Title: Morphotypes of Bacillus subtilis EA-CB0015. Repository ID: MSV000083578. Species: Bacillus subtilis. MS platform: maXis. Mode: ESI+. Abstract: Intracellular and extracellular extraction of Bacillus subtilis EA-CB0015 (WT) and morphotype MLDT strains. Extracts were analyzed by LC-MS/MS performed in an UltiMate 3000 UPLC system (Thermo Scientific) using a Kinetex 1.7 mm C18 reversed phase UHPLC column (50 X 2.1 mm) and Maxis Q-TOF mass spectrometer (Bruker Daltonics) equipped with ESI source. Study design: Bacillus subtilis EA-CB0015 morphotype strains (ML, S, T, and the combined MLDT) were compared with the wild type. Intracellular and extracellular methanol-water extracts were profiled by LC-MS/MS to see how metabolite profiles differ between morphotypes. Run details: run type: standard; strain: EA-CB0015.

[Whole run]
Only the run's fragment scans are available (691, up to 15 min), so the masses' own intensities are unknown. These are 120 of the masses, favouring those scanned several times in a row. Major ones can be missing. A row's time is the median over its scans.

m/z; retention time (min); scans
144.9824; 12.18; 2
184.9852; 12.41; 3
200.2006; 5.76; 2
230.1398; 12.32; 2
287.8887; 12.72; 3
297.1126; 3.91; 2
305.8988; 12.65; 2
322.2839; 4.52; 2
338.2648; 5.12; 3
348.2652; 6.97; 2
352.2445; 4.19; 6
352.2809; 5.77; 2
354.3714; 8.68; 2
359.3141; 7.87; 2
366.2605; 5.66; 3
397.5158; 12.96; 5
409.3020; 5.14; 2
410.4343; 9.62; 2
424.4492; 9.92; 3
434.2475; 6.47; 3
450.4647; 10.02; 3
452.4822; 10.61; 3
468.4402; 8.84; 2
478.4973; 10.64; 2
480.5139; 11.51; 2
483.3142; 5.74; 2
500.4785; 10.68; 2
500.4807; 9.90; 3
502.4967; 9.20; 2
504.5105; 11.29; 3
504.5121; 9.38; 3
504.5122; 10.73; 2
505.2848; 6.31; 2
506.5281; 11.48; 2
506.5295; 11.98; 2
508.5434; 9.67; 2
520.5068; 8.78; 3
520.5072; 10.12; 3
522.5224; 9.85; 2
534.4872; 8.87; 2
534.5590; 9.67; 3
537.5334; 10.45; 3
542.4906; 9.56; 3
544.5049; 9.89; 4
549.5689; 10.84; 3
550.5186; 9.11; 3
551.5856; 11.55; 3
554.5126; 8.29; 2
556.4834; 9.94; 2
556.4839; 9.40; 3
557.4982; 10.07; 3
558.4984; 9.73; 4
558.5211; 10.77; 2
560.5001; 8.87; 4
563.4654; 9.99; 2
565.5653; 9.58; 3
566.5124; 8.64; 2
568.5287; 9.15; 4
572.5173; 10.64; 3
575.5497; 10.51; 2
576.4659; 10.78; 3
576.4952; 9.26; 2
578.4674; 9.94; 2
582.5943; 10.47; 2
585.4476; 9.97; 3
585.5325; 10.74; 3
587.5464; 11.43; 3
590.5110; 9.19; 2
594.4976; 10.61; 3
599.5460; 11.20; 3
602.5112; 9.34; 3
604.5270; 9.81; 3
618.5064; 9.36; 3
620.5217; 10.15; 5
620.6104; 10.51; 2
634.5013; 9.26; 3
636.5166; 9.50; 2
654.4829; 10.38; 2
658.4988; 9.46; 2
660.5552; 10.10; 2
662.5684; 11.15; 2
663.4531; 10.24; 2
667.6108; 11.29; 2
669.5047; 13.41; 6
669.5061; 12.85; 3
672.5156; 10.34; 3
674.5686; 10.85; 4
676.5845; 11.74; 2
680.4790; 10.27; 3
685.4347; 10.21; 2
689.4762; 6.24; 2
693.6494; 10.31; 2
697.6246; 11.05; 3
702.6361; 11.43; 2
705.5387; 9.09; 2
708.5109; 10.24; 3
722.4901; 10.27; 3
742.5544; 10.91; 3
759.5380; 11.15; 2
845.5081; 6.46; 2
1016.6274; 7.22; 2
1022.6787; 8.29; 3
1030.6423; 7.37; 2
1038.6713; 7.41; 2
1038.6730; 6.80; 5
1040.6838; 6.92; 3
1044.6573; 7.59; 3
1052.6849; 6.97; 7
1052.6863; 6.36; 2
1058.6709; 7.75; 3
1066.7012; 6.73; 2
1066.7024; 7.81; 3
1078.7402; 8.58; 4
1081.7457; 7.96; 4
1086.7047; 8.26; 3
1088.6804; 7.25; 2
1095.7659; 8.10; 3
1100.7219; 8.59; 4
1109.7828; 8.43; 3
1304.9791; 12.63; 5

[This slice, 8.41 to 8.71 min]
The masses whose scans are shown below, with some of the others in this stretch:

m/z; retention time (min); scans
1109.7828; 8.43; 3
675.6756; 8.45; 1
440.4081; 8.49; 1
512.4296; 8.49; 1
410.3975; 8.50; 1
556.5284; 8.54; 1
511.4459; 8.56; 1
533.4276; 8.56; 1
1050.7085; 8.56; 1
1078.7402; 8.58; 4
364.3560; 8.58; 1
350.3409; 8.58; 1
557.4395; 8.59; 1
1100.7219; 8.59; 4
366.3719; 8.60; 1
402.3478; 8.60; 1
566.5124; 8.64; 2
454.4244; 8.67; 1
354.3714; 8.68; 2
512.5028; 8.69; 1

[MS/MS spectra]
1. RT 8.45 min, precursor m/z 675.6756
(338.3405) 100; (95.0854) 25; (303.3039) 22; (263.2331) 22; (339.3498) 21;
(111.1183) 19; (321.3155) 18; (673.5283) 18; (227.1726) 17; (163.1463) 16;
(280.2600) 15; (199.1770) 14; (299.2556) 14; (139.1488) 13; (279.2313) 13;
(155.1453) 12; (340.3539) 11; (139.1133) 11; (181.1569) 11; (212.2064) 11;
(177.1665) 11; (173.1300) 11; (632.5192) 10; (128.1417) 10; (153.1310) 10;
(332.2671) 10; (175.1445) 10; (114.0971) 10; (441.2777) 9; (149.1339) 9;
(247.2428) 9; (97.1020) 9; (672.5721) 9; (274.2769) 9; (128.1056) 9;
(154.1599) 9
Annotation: The ion is C44H87N2O2+. A better scan would help confirm this.
Annotated peaks:
- 95.0854 C7H11+
- 97.1020 C7H13+
- 111.1183 C8H15+
- 139.1133 C9H15O+
- 139.1488 C10H19+
- 149.1339 C11H17+
- 154.1599 C10H20N+
- 173.1300 C8H17N2O2+
- 175.1445 C8H19N2O2+
- 247.2428 C18H31+
- 274.2769 C16H36NO2+
- 279.2313 C18H31O2+
- 321.3155 C22H41O+
- 338.3405 C22H44NO+

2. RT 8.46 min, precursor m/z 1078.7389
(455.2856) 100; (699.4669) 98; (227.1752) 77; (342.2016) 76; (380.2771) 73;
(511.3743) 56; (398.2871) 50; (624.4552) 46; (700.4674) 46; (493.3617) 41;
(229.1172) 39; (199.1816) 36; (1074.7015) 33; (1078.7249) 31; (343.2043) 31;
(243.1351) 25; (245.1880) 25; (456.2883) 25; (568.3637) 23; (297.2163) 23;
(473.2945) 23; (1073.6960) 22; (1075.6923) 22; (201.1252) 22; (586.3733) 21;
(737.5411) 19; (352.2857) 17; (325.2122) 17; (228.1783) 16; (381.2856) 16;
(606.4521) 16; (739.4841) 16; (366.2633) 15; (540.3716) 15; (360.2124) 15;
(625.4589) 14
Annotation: Ion formula probably C56H100N7O13+.
Ranked candidates for C56H99N7O13 [M+H]+:
- pumilacidin C, CCC(C)C1NC(=O)C(CC(C)C)NC(=O)C(CC(=O)O)NC(=O)C(CC(C)C)NC(=O)C(CC(C)C)NC(=O)C(CC(C)C)NC(=O)C(CCC(=O)O)NC(=O)CC(CCCCCCCCCCCC(C)C)OC1=O 0.15
- not listed 0.85
Annotated peaks:
- 199.1816 C11H23N2O+
- 201.1252 C9H17N2O3+
- 227.1752 C12H23N2O2+
- 245.1880 C12H25N2O3+

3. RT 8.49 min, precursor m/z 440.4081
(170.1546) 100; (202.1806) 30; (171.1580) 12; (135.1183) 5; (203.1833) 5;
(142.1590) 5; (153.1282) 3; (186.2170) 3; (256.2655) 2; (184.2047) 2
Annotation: C27H54NO3+; most likely C27H53NO3 as [M+H]+. No structure assigned. Class: Fatty Acyls.
Annotated peaks:
- 135.1183 C10H15+
- 142.1590 C9H20N+
- 170.1546 C10H20NO+
- 202.1806 C11H24NO2+

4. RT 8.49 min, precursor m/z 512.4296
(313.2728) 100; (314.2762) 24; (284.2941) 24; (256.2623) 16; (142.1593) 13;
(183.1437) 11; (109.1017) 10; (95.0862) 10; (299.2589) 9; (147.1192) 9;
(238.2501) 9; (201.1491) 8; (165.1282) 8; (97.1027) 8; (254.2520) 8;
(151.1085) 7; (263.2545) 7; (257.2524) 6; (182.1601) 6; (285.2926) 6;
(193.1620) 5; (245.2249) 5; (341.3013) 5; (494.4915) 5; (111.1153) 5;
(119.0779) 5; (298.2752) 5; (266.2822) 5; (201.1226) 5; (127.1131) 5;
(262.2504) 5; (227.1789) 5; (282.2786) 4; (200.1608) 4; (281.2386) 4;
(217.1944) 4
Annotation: Ion formula probably C30H58NO5+.
Annotated peaks:
- 95.0862 C7H11+
- 97.1027 C7H13+
- 109.1017 C8H13+
- 127.1131 C8H15O+
- 142.1593 C9H20N+
- 165.1282 C11H17O+
- 201.1491 C11H21O3+
- 217.1944 C16H25+
- 227.1789 C17H23+
- 245.2249 C18H29+
- 256.2623 C16H34NO+
- 282.2786 C18H36NO+
- 284.2941 C18H38NO+
- 298.2752 C18H36NO2+
- 299.2589 C18H35O3+
- 313.2728 C19H37O3+

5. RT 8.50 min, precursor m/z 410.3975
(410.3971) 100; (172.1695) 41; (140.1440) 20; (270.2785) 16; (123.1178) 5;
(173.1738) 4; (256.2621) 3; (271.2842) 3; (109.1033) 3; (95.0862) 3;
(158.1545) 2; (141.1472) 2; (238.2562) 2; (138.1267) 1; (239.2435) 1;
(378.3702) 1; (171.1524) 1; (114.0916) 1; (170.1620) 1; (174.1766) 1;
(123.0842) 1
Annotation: Ion formula probably C26H52NO2+.
Annotated peaks:
- 95.0862 C7H11+
- 123.1178 C9H15+
- 140.1440 C9H18N+
- 158.1545 C9H20NO+
- 172.1695 C10H22NO+
- 256.2621 C16H34NO+
- 270.2785 C17H36NO+
- 410.3971 C26H52NO2+ precursor

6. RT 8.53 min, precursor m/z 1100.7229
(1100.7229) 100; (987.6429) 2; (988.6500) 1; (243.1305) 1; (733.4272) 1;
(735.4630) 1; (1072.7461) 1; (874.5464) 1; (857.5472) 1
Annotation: C56H99N7NaO13+; most likely C56H99N7O13 as [M+Na]+. No structure assigned. This ion alone may not settle the call.

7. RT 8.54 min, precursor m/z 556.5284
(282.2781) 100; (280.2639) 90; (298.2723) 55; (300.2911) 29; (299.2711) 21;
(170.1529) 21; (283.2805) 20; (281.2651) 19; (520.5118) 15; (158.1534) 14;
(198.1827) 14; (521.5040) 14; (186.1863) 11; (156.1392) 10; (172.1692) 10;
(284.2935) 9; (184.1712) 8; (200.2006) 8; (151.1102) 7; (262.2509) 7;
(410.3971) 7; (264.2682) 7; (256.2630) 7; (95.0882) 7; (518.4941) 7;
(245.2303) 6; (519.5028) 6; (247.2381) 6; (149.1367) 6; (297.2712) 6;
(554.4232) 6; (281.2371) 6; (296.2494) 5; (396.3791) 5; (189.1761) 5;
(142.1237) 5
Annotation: Likely the lipid Cer 34:0;O3 (C34H69NO4, [M+H]+).
Annotated peaks:
- 142.1237 C8H16NO+
- 156.1392 C9H18NO+
- 158.1534 C9H20NO+
- 170.1529 C10H20NO+
- 172.1692 C10H22NO+
- 184.1712 C11H22NO+
- 186.1863 C11H24NO+
- 200.2006 C12H26NO+
- 256.2630 C16H34NO+
- 264.2682 C18H34N+
- 280.2639 C18H34NO+
- 282.2781 C18H36NO+
- 284.2935 C18H38NO+
- 298.2723 C18H36NO2+
- 300.2911 C18H38NO2+
- 410.3971 C26H52NO2+
- 520.5118 C34H66NO2+ loss of 2 H2O

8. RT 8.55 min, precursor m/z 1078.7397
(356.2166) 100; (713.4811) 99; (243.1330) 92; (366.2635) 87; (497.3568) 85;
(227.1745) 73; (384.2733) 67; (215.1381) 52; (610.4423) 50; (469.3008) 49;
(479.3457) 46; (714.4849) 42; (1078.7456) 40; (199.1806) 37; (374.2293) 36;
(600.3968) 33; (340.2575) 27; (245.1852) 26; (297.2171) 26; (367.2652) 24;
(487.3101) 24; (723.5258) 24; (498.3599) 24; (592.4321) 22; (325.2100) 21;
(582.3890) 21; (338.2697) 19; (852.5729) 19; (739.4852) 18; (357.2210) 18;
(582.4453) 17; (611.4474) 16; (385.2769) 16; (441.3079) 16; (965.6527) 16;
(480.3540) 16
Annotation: Comes out with scan 6, and together they fit one molecule, C56H99N7O13, as [M+Na]+ there and [M+H]+ here. So this ion is probably C56H100N7O13+.
Annotated peaks:
- 199.1806 C11H23N2O+
- 297.2171 C16H29N2O3+
- 325.2100 C12H29N4O6+
- 1078.7456 C56H100N7O13+ precursor

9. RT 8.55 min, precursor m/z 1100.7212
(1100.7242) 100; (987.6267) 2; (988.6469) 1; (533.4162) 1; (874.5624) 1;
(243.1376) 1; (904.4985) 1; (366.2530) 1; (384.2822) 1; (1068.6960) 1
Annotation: C56H99N7NaO13+; most likely C56H99N7O13 as [M+Na]+. No structure assigned. This ion alone may not settle the call.
Annotated peaks:
- 904.4985 C42H71N7NaO13+
- 1068.6960 C55H95N7NaO12+ loss of CH4O
- 1100.7242 C56H99N7NaO13+ precursor

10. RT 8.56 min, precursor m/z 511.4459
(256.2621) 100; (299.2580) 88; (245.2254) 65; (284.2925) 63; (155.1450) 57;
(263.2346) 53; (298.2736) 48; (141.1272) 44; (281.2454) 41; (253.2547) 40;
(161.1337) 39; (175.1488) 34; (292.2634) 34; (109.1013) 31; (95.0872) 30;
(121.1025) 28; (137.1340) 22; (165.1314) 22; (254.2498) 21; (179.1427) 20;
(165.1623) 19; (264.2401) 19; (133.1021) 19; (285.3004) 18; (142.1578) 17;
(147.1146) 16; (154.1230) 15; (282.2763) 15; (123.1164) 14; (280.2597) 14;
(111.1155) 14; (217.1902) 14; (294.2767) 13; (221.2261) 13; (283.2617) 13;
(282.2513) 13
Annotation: Ranked ion formulas (unconfirmed): C30H59N2O4+ 0.46. By mass alone: 161.1337 C12H17+, 137.1340 C10H17+, 133.1021 C10H13+, 121.1025 C9H13+, 109.1013 C8H13+, 95.0872 C7H11+.

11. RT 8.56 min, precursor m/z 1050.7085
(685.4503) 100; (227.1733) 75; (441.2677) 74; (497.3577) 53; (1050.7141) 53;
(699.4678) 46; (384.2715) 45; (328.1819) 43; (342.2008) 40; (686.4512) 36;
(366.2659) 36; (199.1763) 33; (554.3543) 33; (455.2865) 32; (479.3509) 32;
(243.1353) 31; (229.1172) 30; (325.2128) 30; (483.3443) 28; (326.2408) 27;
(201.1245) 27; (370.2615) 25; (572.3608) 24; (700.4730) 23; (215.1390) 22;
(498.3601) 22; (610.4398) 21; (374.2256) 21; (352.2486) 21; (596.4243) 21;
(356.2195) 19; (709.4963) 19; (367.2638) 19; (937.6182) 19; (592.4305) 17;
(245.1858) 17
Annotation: Likely Surfactin D, CC(C)CCCCCCCCCCC1CC(=O)NC(CCC(=O)O)C(=O)NC(CC(C)C)C(=O)NC(CC(C)C)C(=O)NC(C(C)C)C(=O)NC(CC(=O)O)C(=O)NC(CC(C)C)C(=O)NC(CC(C)C)C(=O)O1 or a close isomer (C54H95N7O13, [M+H]+). Class: Peptidomimetics.
Ranked candidates for C54H95N7O13 [M+H]+:
- Surfactin D, CC(C)CCCCCCCCCCC1CC(=O)NC(CCC(=O)O)C(=O)NC(CC(C)C)C(=O)NC(CC(C)C)C(=O)NC(C(C)C)C(=O)NC(CC(=O)O)C(=O)NC(CC(C)C)C(=O)NC(CC(C)C)C(=O)O1 0.05
- CCCCCCCCCCCCCC1CC(=O)NC(CCC(=O)O)C(=O)NC(CC(C)C)C(=O)NC(CC(C)C)C(=O)NC(C(C)C)C(=O)NC(CC(=O)O)C(=O)NC(CC(C)C)C(=O)NC(CC(C)C)C(=O)O1 (in silico) 0.04
- CCCC1NC(=O)C(CCC(=O)O)NC(=O)CC(CCCCCCCCCCCC(C)C)OC(=O)C(C(C)C)NC(=O)C(CC(C)C)NC(=O)C(CC(=O)O)NC(=O)C(CC(C)C)NC(=O)C(CC(C)C)NC1=O 0.04
- not listed 0.87
Annotated peaks:
- 201.1245 C9H17N2O3+
- 215.1390 C10H19N2O3+
- 245.1858 C12H25N2O3+
- 326.2408 C12H32N5O5+
- 1050.7141 C54H96N7O13+ precursor

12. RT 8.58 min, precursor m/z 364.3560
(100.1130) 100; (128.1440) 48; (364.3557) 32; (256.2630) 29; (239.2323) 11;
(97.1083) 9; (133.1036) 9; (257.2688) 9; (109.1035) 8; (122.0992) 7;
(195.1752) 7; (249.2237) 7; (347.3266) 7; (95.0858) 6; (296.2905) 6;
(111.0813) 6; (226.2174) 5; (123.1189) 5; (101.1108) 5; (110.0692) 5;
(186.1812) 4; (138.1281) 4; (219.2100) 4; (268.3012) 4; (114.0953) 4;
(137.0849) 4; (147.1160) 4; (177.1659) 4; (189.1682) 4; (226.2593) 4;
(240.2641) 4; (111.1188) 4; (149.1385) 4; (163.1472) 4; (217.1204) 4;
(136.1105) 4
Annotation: Ion formula probably C24H46NO+.
Annotated peaks:
- 95.0858 C7H11+
- 100.1130 C6H14N+
- 111.0813 C7H11O+
- 128.1440 C8H18N+
- 138.1281 C9H16N+
- 195.1752 C13H23O+
- 219.2100 C16H27+
- 226.2174 C14H28NO+
- 249.2237 C17H29O+
- 256.2630 C16H34NO+
- 268.3012 C18H38N+ loss of C6H8O
- 364.3557 C24H46NO+ precursor

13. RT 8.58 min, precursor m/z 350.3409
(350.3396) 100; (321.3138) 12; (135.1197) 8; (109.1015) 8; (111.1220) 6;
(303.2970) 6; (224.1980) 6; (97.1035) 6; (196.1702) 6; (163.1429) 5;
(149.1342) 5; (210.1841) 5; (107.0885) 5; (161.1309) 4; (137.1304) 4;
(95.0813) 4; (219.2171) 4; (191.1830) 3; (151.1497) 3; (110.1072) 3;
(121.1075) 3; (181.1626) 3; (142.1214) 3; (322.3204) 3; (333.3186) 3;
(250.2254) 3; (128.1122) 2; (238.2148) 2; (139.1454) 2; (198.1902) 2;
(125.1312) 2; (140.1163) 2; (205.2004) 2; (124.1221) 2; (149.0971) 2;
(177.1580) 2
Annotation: Ion formula probably C23H44NO+.

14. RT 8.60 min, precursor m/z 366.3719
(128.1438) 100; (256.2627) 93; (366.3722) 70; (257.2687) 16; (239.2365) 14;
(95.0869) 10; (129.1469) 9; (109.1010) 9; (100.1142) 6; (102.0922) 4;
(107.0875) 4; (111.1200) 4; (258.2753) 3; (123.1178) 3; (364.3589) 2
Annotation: The ion is C24H48NO+.
Annotated peaks:
- 95.0869 C7H11+
- 102.0922 C5H12NO+
- 109.1010 C8H13+
- 128.1438 C8H18N+
- 239.2365 C16H31O+
- 256.2627 C16H34NO+
- 366.3722 C24H48NO+ precursor

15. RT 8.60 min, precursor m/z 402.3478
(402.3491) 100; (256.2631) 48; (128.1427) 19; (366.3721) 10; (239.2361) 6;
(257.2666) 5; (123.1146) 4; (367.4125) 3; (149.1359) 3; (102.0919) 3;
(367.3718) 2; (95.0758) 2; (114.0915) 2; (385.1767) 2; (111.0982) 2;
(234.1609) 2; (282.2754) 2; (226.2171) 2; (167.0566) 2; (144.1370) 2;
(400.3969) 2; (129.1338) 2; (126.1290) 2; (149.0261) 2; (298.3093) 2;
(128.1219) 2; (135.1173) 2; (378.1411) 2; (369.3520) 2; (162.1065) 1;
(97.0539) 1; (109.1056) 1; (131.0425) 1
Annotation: Ranked ion formulas (unconfirmed): C25H44N3O+ 0.11. Precursor loses HCl to 366.3721. By mass alone: 128.1427 C8H18N+.

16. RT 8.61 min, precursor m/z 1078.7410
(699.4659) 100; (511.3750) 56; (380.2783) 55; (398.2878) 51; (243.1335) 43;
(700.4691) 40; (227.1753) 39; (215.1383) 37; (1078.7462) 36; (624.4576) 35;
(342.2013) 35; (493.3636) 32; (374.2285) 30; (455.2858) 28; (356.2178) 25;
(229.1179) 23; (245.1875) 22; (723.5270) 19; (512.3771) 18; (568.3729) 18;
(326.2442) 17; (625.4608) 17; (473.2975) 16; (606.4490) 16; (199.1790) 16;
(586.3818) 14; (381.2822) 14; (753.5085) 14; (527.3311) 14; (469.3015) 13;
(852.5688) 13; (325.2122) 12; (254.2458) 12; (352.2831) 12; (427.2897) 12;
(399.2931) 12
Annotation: Appears at about the same time as scan 6, and the two masses fit one molecule, C56H99N7O13, as [M+Na]+ there and [M+H]+ here. The ion is then C56H100N7O13+.
Annotated peaks:
- 227.1753 C12H23N2O2+
- 229.1179 C10H17N2O4+
- 243.1335 C11H19N2O4+
- 245.1875 C12H25N2O3+
- 326.2442 C17H32N3O3+
- 1078.7462 C56H100N7O13+ precursor

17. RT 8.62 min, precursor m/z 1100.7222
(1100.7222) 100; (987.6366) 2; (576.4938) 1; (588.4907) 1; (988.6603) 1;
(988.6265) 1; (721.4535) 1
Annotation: C56H99N7NaO13+; most likely C56H99N7O13 as [M+Na]+. No structure assigned. This ion alone may not settle the call.

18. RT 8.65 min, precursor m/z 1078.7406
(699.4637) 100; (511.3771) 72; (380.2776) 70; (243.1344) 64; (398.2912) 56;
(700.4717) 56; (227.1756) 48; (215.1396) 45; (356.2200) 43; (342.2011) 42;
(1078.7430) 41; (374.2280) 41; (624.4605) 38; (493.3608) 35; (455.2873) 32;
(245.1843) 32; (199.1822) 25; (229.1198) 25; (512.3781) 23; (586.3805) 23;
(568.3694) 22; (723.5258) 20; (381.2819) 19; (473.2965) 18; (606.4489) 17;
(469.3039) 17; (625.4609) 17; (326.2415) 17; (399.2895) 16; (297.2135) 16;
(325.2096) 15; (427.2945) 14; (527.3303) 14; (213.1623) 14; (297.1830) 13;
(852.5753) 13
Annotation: Appears at about the same time as scan 6, and together they fit one molecule, C56H99N7O13, as [M+Na]+ there and [M+H]+ here. The ion is then C56H100N7O13+.
Annotated peaks:
- 199.1822 C11H23N2O+
- 213.1623 C11H21N2O2+
- 215.1396 C10H19N2O3+
- 227.1756 C12H23N2O2+
- 297.2135 C11H29N4O5+
- 325.2096 C12H29N4O6+
- 326.2415 C12H32N5O5+
- 1078.7430 C56H100N7O13+ precursor

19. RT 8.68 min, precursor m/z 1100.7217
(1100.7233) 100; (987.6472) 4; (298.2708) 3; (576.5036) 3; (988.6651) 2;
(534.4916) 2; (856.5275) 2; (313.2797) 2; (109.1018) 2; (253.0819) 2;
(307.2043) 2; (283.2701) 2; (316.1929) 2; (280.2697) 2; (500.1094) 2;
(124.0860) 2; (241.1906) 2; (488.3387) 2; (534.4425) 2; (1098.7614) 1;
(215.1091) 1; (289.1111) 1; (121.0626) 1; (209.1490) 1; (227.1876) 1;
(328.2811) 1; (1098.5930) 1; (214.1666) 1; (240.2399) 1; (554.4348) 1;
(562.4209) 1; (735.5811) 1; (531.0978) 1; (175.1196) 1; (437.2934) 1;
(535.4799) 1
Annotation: C56H99N7NaO13+; most likely C56H99N7O13 as [M+Na]+. No structure assigned. This ion alone may not settle the call.
Annotated peaks:
- 109.1018 C8H13+
- 121.0626 C6H10NaO+
- 214.1666 C9H20N5O+
- 227.1876 C11H23N4O+
- 1100.7233 C56H99N7NaO13+ precursor

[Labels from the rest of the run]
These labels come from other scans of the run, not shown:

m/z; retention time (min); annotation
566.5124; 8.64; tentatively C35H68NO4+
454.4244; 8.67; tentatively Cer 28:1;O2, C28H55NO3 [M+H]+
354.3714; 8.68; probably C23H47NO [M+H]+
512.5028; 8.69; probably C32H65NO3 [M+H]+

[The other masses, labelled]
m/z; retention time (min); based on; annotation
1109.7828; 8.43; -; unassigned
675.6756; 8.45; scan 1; probably C44H87N2O2+
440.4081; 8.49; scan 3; probably C27H53NO3 [M+H]+
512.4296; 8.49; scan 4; tentatively C30H58NO5+
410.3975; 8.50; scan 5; tentatively C26H52NO2+
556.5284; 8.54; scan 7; likely Cer 34:0;O3, C34H69NO4 [M+H]+
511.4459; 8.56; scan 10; unassigned
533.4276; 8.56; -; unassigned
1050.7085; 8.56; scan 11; likely Surfactin D or an isomer, C54H95N7O13 [M+H]+
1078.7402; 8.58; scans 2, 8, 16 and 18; probably C56H99N7O13 [M+H]+
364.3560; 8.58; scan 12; tentatively C24H46NO+
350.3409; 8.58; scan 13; tentatively C23H44NO+
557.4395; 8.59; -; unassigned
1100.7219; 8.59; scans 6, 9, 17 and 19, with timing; probably [M+Na]+ of the molecule that gives 1078.7402 (C56H99N7O13)
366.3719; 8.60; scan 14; C24H48NO+
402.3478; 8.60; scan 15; unassigned

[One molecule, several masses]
- At 8.58 min, 2 masses probably come from one molecule, C56H99N7O13: 1078.7402 [M+H]+ and 1100.7219 [M+Na]+.